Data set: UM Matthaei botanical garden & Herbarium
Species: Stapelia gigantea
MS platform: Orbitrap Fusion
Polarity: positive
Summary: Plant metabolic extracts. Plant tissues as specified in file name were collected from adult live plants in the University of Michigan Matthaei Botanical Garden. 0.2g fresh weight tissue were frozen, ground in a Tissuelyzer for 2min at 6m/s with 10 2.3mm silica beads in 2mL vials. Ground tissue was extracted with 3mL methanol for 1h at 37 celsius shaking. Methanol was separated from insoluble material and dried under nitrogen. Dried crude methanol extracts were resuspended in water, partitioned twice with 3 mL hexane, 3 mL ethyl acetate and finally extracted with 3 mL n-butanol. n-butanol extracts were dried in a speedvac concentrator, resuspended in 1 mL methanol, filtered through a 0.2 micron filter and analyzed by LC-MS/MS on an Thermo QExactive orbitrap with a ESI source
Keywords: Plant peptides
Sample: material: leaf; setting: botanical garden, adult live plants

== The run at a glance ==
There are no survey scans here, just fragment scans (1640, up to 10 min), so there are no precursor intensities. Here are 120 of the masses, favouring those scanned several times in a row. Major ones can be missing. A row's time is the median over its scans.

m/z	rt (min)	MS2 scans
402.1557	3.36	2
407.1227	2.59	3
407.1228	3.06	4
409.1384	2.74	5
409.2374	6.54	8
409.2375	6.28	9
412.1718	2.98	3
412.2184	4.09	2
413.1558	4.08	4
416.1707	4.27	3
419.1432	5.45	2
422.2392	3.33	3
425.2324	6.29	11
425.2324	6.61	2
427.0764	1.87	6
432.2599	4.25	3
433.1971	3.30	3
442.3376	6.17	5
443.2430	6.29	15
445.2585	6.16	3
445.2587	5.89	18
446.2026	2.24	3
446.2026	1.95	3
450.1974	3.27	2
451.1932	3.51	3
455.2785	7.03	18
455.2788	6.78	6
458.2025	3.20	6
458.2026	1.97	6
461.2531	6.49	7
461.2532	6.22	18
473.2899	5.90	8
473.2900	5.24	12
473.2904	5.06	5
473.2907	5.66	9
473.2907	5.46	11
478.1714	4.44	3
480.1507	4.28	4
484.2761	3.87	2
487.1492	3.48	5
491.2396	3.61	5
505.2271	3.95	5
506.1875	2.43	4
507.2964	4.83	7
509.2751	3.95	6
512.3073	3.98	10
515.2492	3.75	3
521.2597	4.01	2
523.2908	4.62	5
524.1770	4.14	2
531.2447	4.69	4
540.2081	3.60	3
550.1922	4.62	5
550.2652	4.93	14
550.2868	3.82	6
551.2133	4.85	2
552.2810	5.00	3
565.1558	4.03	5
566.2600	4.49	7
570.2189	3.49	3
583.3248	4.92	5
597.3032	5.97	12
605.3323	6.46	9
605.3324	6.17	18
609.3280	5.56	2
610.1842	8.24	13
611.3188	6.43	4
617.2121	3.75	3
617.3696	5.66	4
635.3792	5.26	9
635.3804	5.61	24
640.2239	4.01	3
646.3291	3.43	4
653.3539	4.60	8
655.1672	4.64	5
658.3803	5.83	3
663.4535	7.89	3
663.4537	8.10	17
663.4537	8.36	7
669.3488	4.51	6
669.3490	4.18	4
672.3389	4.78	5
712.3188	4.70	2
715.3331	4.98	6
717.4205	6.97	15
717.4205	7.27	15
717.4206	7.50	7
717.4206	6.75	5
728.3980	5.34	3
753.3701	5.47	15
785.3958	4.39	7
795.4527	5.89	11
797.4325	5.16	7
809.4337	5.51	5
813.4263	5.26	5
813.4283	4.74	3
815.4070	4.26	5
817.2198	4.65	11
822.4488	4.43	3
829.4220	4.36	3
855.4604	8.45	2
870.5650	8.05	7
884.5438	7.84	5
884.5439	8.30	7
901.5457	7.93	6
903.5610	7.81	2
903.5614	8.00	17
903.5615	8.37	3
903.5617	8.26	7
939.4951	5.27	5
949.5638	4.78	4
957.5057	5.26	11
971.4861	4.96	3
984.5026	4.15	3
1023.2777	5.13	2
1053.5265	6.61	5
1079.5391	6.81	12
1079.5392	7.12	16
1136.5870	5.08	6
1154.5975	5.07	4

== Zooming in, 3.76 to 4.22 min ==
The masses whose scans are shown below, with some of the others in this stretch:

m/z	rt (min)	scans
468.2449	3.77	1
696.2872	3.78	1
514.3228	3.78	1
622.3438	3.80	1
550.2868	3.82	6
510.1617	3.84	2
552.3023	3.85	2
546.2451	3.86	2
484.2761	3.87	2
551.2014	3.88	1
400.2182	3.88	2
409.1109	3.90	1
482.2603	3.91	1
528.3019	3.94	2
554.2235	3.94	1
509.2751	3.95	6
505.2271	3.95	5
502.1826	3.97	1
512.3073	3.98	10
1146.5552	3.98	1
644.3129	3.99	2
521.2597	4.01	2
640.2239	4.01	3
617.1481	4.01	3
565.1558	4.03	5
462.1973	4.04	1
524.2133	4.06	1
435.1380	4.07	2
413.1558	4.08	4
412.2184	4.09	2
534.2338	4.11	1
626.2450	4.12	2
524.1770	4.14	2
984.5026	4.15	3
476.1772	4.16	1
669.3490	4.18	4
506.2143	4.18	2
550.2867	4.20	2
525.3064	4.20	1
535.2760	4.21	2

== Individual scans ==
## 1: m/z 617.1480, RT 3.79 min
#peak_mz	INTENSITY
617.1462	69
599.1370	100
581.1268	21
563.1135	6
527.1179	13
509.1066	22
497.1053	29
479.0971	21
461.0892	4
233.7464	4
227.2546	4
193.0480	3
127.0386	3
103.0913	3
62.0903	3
[M+Na]+ of C27H30O15, probably Vicenin 2, O=c1cc(-c2ccc(O)cc2)oc2c(C3OC(CO)C(O)C(O)C3O)c(O)c(C3OC(CO)C(O)C(O)C3O)c(O)c12. (p = 0.82).
Peak assignments:
497.1053 C23H22NaO11+
599.1370 C27H28NaO14+
617.1462 precursor
Chance of each structure for C27H30O15 [M+Na]+:
Vicenin 2, O=c1cc(-c2ccc(O)cc2)oc2c(C3OC(CO)C(O)C(O)C3O)c(O)c(C3OC(CO)C(O)C(O)C3O)c(O)c12: 82%
O=c1c(-c2ccc(O)cc2)coc2c(C3OC(CO)C(O)C(O)C3O)c(O)c(C3OC(CO)C(O)C(O)C3O)c(O)c12: 4%
not listed: 14%

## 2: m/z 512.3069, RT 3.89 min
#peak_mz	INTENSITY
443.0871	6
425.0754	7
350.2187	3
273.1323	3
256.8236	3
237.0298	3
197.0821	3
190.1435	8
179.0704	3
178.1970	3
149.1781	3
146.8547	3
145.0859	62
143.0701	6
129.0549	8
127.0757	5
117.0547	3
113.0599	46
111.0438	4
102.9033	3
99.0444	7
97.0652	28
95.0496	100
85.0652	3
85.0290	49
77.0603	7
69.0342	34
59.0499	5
C23H46NO11+; most likely C23H42O11 as [M+NH4]+. No structure assigned. (p = 0.86). Likely class: Organooxygen compounds.
Peak assignments:
59.0499 C3H7O+
69.0342 C4H5O+
77.0603 C3H9O2+
85.0290 C4H5O2+
95.0496 C6H7O+
97.0652 C6H9O+
99.0444 C5H7O2+
111.0438 C6H7O2+
113.0599 C6H9O2+
127.0757 C7H11O2+
129.0549 C6H9O3+
143.0701 C7H11O3+
145.0859 C7H13O3+
190.1435 C9H20NO3+

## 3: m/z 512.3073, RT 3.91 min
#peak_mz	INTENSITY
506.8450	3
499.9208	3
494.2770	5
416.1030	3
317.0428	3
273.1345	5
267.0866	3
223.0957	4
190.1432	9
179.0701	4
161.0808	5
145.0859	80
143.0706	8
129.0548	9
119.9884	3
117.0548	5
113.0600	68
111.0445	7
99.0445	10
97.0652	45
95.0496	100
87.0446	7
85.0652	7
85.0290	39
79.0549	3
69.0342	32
C23H46NO11+; most likely C23H42O11 as [M+NH4]+. No structure assigned. (p = 0.86).
Peak assignments:
69.0342 C4H5O+
85.0290 C4H5O2+
85.0652 C5H9O+
87.0446 C4H7O2+
95.0496 C6H7O+
97.0652 C6H9O+
99.0445 C5H7O2+
111.0445 C6H7O2+
113.0600 C6H9O2+
117.0548 C5H9O3+
129.0548 C6H9O3+
143.0706 C7H11O3+
145.0859 C7H13O3+
161.0808 C7H13O4+
179.0701 C10H11O3+
190.1432 C9H20NO3+
223.0957 C12H15O4+
273.1345 C13H21O6+

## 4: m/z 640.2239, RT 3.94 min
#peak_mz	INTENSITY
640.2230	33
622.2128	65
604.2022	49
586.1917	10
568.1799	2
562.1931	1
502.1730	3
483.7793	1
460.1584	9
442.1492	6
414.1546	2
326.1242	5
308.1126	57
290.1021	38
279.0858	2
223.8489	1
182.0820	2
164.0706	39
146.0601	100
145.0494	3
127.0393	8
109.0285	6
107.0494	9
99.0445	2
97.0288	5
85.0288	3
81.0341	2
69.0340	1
Ion formula C29H38NO15+; adduct and structure open. (p = 0.97).
Peak assignments:
97.0288 C5H5O2+
107.0494 C7H7O+
109.0285 C6H5O2+
127.0393 C6H7O3+
146.0601 C9H8NO+
164.0706 C9H10NO2+
290.1021 C15H16NO5+
308.1126 C15H18NO6+
326.1242 C15H20NO7+
442.1492 C23H24NO8+
586.1917 C29H32NO12+
604.2022 C29H34NO13+
622.2128 C29H36NO14+
640.2230 precursor

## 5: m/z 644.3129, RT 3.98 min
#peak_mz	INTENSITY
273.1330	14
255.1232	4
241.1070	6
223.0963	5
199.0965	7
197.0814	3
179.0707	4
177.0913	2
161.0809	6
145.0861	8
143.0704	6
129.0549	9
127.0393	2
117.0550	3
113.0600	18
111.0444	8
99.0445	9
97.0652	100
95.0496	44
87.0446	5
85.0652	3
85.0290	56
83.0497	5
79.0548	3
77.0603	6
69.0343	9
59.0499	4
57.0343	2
C27H50NO16+; most likely C27H46O16 as [M+NH4]+. No structure assigned. (p = 0.99).
Peak assignments:
59.0499 C3H7O+
69.0343 C4H5O+
77.0603 C3H9O2+
83.0497 C5H7O+
85.0290 C4H5O2+
87.0446 C4H7O2+
95.0496 C6H7O+
97.0652 C6H9O+
99.0445 C5H7O2+
111.0444 C6H7O2+
113.0600 C6H9O2+
129.0549 C6H9O3+
143.0704 C7H11O3+
145.0861 C7H13O3+
161.0809 C7H13O4+
179.0707 C10H11O3+
199.0965 C10H15O4+
223.0963 C12H15O4+
241.1070 C12H17O5+
255.1232 C13H19O5+
273.1330 C13H21O6+

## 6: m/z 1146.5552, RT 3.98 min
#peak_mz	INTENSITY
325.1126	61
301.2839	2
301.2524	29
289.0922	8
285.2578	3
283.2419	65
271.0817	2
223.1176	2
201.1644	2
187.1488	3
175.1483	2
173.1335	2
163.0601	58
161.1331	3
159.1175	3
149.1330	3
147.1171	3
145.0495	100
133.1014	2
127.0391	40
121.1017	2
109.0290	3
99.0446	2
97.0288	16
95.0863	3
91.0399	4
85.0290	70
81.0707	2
Tentative composition C51H88NO27+. (p = 0.59).
Peak assignments:
85.0290 C4H5O2+
97.0288 C5H5O2+
127.0391 C6H7O3+
145.0495 C6H9O4+
163.0601 C6H11O5+
283.2419 C21H31+
289.0922 C12H17O8+
301.2524 C21H33O+
325.1126 C12H21O10+

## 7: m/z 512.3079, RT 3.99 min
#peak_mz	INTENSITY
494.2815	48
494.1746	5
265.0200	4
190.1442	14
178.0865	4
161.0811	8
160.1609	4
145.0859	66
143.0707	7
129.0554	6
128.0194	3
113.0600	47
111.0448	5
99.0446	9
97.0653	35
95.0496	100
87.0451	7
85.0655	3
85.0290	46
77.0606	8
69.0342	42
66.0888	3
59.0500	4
C23H46NO11+; most likely C23H42O11 as [M+NH4]+. No structure assigned. (p = 0.85).
Peak assignments:
59.0500 C3H7O+
69.0342 C4H5O+
77.0606 C3H9O2+
85.0290 C4H5O2+
87.0451 C4H7O2+
95.0496 C6H7O+
97.0653 C6H9O+
99.0446 C5H7O2+
111.0448 C6H7O2+
113.0600 C6H9O2+
129.0554 C6H9O3+
143.0707 C7H11O3+
145.0859 C7H13O3+
161.0811 C7H13O4+
178.0865 C10H12NO2+
190.1442 C9H20NO3+
265.0200 C8H9O10+

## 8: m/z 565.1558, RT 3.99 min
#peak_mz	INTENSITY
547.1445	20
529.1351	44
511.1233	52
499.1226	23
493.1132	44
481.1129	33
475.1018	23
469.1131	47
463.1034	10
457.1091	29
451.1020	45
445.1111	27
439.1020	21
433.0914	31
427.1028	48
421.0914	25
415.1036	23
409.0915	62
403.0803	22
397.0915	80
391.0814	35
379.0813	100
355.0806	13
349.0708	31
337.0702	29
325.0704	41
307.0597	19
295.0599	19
Ion formula C26H29O14+; adduct and structure open. (p = 1.00).
Peak assignments:
295.0599 C17H11O5+
307.0597 C18H11O5+
325.0704 C18H13O6+
337.0702 C19H13O6+
355.0806 C19H15O7+
397.0915 C21H17O8+
403.0803 C23H15O7+
415.1036 C21H19O9+
421.0914 C23H17O8+
427.1028 C22H19O9+
433.0914 C24H17O8+
439.1020 C23H19O9+
445.1111 C22H21O10+
451.1020 C24H19O9+
463.1034 C25H19O9+
469.1131 C24H21O10+
475.1018 C26H19O9+
481.1129 C25H21O10+
493.1132 C26H21O10+
499.1226 C25H23O11+
511.1233 C26H23O11+
529.1351 C26H25O12+
547.1445 C26H27O13+

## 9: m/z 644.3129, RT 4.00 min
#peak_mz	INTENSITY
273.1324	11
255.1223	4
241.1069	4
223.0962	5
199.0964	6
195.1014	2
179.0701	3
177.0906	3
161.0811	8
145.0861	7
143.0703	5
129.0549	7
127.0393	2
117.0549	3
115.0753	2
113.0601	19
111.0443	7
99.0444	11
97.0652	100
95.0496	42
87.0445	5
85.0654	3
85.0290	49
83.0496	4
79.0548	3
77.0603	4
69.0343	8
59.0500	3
C27H50NO16+; most likely C27H46O16 as [M+NH4]+. No structure assigned. (p = 0.99).
Peak assignments:
69.0343 C4H5O+
83.0496 C5H7O+
85.0290 C4H5O2+
87.0445 C4H7O2+
95.0496 C6H7O+
97.0652 C6H9O+
99.0444 C5H7O2+
111.0443 C6H7O2+
113.0601 C6H9O2+
129.0549 C6H9O3+
143.0703 C7H11O3+
145.0861 C7H13O3+
161.0811 C7H13O4+
199.0964 C10H15O4+
223.0962 C12H15O4+
241.1069 C12H17O5+
255.1223 C13H19O5+
273.1324 C13H21O6+

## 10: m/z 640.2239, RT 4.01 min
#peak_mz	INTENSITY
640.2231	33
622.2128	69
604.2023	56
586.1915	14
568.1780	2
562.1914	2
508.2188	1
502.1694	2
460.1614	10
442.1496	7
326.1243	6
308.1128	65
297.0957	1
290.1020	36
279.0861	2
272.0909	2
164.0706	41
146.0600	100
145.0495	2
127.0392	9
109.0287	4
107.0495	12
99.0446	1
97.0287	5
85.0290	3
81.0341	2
Ion formula C29H38NO15+; adduct and structure open. (p = 0.97).
Peak assignments:
97.0287 C5H5O2+
107.0495 C7H7O+
109.0287 C6H5O2+
127.0392 C6H7O3+
146.0600 C9H8NO+
164.0706 C9H10NO2+
290.1020 C15H16NO5+
308.1128 C15H18NO6+
326.1243 C15H20NO7+
442.1496 C23H24NO8+
460.1614 C23H26NO9+
586.1915 C29H32NO12+
604.2023 C29H34NO13+
622.2128 C29H36NO14+
640.2231 precursor

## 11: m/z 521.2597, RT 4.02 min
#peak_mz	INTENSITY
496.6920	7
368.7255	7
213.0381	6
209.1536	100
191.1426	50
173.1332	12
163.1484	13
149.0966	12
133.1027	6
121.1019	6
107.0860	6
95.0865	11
C24H41O12+; most likely C24H40O12 as [M+H]+. No structure assigned. (p = 0.91).
Peak assignments:
95.0865 C7H11+
107.0860 C8H11+
121.1019 C9H13+
149.0966 C10H13O+
163.1484 C12H19+
173.1332 C13H17+
191.1426 C13H19O+
209.1536 C13H21O2+

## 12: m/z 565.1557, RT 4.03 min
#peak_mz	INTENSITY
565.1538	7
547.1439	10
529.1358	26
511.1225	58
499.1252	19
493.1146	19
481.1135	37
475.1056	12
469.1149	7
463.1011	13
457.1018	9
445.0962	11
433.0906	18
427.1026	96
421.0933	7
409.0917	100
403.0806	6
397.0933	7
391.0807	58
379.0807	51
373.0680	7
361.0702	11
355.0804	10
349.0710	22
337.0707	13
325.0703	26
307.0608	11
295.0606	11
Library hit: Isoschaftoside; C26H28O14; [M+H]+; OC1COC(c2c(O)c(C3OC(CO)C(O)C(O)C3O)c3oc(-c4ccc(O)cc4)cc(=O)c3c2O)C(O)C1O. Could also be Schaftoside (O=c1cc(-c2ccc(O)cc2)oc2c(C3OCC(O)C(O)C3O)c(O)c(C3OC(CO)C(O)C(O)C3O)c(O)c12).
Peak assignments:
295.0606 C17H11O5+
307.0608 C18H11O5+
325.0703 C18H13O6+
337.0707 C19H13O6+
355.0804 C19H15O7+
397.0933 C21H17O8+
403.0806 C23H15O7+
421.0933 C23H17O8+
427.1026 C22H19O9+
433.0906 C24H17O8+
445.0962 C18H21O13+
463.1011 C25H19O9+
469.1149 C24H21O10+
481.1135 C25H21O10+
493.1146 C26H21O10+
499.1252 C25H23O11+
511.1225 C26H23O11+
529.1358 C26H25O12+
565.1538 precursor

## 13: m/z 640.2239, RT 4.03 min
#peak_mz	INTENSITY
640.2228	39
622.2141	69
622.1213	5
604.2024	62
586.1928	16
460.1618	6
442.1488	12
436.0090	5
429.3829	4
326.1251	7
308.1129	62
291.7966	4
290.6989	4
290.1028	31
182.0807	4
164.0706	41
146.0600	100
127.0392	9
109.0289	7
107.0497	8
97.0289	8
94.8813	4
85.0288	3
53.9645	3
Ion formula C29H38NO15+; adduct and structure open. (p = 0.97).
Peak assignments:
97.0289 C5H5O2+
107.0497 C7H7O+
109.0289 C6H5O2+
127.0392 C6H7O3+
146.0600 C9H8NO+
164.0706 C9H10NO2+
290.1028 C15H16NO5+
308.1129 C15H18NO6+
326.1251 C15H20NO7+
442.1488 C23H24NO8+
460.1618 C23H26NO9+
586.1928 C29H32NO12+
604.2024 C29H34NO13+
622.2141 C29H36NO14+
640.2228 precursor

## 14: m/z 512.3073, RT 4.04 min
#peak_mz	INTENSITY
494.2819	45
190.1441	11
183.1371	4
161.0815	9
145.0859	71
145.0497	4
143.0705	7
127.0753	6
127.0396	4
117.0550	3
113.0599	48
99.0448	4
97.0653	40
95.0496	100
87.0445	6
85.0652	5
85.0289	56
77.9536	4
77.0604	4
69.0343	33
C23H46NO11+; most likely C23H42O11 as [M+NH4]+. No structure assigned. (p = 0.85).
Peak assignments:
69.0343 C4H5O+
77.0604 C3H9O2+
85.0289 C4H5O2+
85.0652 C5H9O+
87.0445 C4H7O2+
95.0496 C6H7O+
97.0653 C6H9O+
99.0448 C5H7O2+
113.0599 C6H9O2+
127.0753 C7H11O2+
143.0705 C7H11O3+
145.0497 C6H9O4+
145.0859 C7H13O3+
161.0815 C7H13O4+
190.1441 C9H20NO3+

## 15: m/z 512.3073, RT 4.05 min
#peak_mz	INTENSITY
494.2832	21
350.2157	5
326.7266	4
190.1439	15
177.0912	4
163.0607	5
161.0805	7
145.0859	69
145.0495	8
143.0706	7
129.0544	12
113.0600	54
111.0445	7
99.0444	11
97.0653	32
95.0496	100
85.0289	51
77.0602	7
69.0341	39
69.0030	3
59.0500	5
C23H46NO11+; most likely C23H42O11 as [M+NH4]+. No structure assigned. (p = 0.86).
Peak assignments:
59.0500 C3H7O+
69.0341 C4H5O+
77.0602 C3H9O2+
85.0289 C4H5O2+
95.0496 C6H7O+
97.0653 C6H9O+
99.0444 C5H7O2+
111.0445 C6H7O2+
113.0600 C6H9O2+
129.0544 C6H9O3+
143.0706 C7H11O3+
145.0495 C6H9O4+
145.0859 C7H13O3+
161.0805 C7H13O4+
163.0607 C6H11O5+
190.1439 C9H20NO3+

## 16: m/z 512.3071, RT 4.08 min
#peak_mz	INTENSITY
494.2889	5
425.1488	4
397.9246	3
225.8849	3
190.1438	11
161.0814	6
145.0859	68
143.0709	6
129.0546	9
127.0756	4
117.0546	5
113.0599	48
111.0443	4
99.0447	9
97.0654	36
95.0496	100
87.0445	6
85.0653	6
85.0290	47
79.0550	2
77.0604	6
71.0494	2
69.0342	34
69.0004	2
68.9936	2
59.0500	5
C23H46NO11+; most likely C23H42O11 as [M+NH4]+. No structure assigned. (p = 0.86).
Peak assignments:
59.0500 C3H7O+
69.0342 C4H5O+
77.0604 C3H9O2+
85.0290 C4H5O2+
85.0653 C5H9O+
87.0445 C4H7O2+
95.0496 C6H7O+
97.0654 C6H9O+
99.0447 C5H7O2+
113.0599 C6H9O2+
117.0546 C5H9O3+
127.0756 C7H11O2+
129.0546 C6H9O3+
143.0709 C7H11O3+
145.0859 C7H13O3+
161.0814 C7H13O4+
190.1438 C9H20NO3+

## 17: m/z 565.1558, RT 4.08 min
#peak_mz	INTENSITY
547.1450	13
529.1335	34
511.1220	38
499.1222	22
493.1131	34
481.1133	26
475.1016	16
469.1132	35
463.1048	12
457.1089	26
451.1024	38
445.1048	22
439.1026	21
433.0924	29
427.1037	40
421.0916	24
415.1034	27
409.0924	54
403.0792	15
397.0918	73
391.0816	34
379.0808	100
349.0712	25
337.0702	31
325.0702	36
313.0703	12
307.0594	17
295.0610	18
Ion formula C26H29O14+; adduct and structure open. (p = 1.00).
Peak assignments:
295.0610 C17H11O5+
307.0594 C18H11O5+
313.0703 C17H13O6+
325.0702 C18H13O6+
337.0702 C19H13O6+
397.0918 C21H17O8+
415.1034 C21H19O9+
421.0916 C23H17O8+
427.1037 C22H19O9+
433.0924 C24H17O8+
439.1026 C23H19O9+
451.1024 C24H19O9+
463.1048 C25H19O9+
469.1132 C24H21O10+
475.1016 C26H19O9+
481.1133 C25H21O10+
493.1131 C26H21O10+
499.1222 C25H23O11+
511.1220 C26H23O11+
529.1335 C26H25O12+
547.1450 C26H27O13+

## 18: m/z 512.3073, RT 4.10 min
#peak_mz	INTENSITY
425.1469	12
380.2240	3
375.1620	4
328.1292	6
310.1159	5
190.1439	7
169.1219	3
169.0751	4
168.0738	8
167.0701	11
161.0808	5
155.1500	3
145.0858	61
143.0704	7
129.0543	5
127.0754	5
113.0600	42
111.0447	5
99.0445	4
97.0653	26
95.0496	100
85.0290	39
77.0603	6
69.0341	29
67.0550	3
C23H46NO11+; most likely C23H42O11 as [M+NH4]+. No structure assigned. (p = 0.85).
Peak assignments:
69.0341 C4H5O+
77.0603 C3H9O2+
85.0290 C4H5O2+
95.0496 C6H7O+
97.0653 C6H9O+
99.0445 C5H7O2+
111.0447 C6H7O2+
113.0600 C6H9O2+
127.0754 C7H11O2+
129.0543 C6H9O3+
143.0704 C7H11O3+
145.0858 C7H13O3+
161.0808 C7H13O4+
167.0701 C9H11O3+
190.1439 C9H20NO3+

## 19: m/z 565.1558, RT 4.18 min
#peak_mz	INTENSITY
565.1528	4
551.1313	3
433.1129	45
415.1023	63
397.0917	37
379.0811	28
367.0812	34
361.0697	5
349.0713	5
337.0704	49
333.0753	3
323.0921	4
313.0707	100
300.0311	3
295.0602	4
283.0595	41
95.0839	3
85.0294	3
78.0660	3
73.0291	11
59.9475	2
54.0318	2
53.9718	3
C26H29O14+; most likely C26H28O14 as [M+H]+. No structure assigned. (p = 0.97).
Peak assignments:
73.0291 C3H5O2+
283.0595 C16H11O5+
313.0707 C17H13O6+
337.0704 C19H13O6+
367.0812 C20H15O7+
397.0917 C21H17O8+
415.1023 C21H19O9+
433.1129 C21H21O10+
565.1528 precursor
Chance of each structure for C26H28O14 [M+H]+:
O=c1cc(-c2ccc(O)cc2)oc2c(C3OC(CO)C(O)C(O)C3OC3OCC(O)C(O)C3O)c(O)cc(O)c12: 34%
Isovitexin 2''-O-arabinoside, O=c1cc(-c2ccc(O)cc2)oc2cc(O)c(C3OC(CO)C(O)C(O)C3OC3OCC(O)C(O)C3O)c(O)c12: 13%
not listed: 53%

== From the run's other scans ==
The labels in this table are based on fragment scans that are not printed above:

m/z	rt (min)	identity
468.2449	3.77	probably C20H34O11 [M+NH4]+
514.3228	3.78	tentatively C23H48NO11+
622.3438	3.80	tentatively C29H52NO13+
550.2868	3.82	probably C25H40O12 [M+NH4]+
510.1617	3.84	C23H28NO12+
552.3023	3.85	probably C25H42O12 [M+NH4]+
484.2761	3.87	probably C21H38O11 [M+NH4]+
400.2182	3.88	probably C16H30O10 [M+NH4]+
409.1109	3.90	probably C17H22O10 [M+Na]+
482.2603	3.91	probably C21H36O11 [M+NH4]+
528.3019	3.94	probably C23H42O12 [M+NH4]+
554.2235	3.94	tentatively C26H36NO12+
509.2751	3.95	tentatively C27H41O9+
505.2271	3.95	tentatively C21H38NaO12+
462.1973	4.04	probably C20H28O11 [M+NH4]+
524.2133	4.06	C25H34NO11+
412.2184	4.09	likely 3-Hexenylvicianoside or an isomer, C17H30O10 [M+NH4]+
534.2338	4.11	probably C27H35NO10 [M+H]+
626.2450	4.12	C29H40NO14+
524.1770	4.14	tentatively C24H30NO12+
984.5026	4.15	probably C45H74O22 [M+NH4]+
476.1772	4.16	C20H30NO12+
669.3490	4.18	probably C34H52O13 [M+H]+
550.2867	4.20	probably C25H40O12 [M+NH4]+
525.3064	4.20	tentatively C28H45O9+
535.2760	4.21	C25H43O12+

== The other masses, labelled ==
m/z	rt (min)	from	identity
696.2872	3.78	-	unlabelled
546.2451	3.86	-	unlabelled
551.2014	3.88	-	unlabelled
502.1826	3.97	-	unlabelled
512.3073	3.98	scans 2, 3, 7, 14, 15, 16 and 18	probably C23H42O11 [M+NH4]+
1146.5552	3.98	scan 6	tentatively C51H88NO27+
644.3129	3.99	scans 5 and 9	probably C27H46O16 [M+NH4]+
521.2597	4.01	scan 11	probably C24H40O12 [M+H]+
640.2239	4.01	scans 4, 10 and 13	C29H38NO15+
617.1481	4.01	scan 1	likely Vicenin 2, C27H30O15 [M+Na]+
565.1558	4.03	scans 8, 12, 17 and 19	putatively Isoschaftoside or an isomer, C26H28O14 [M+H]+
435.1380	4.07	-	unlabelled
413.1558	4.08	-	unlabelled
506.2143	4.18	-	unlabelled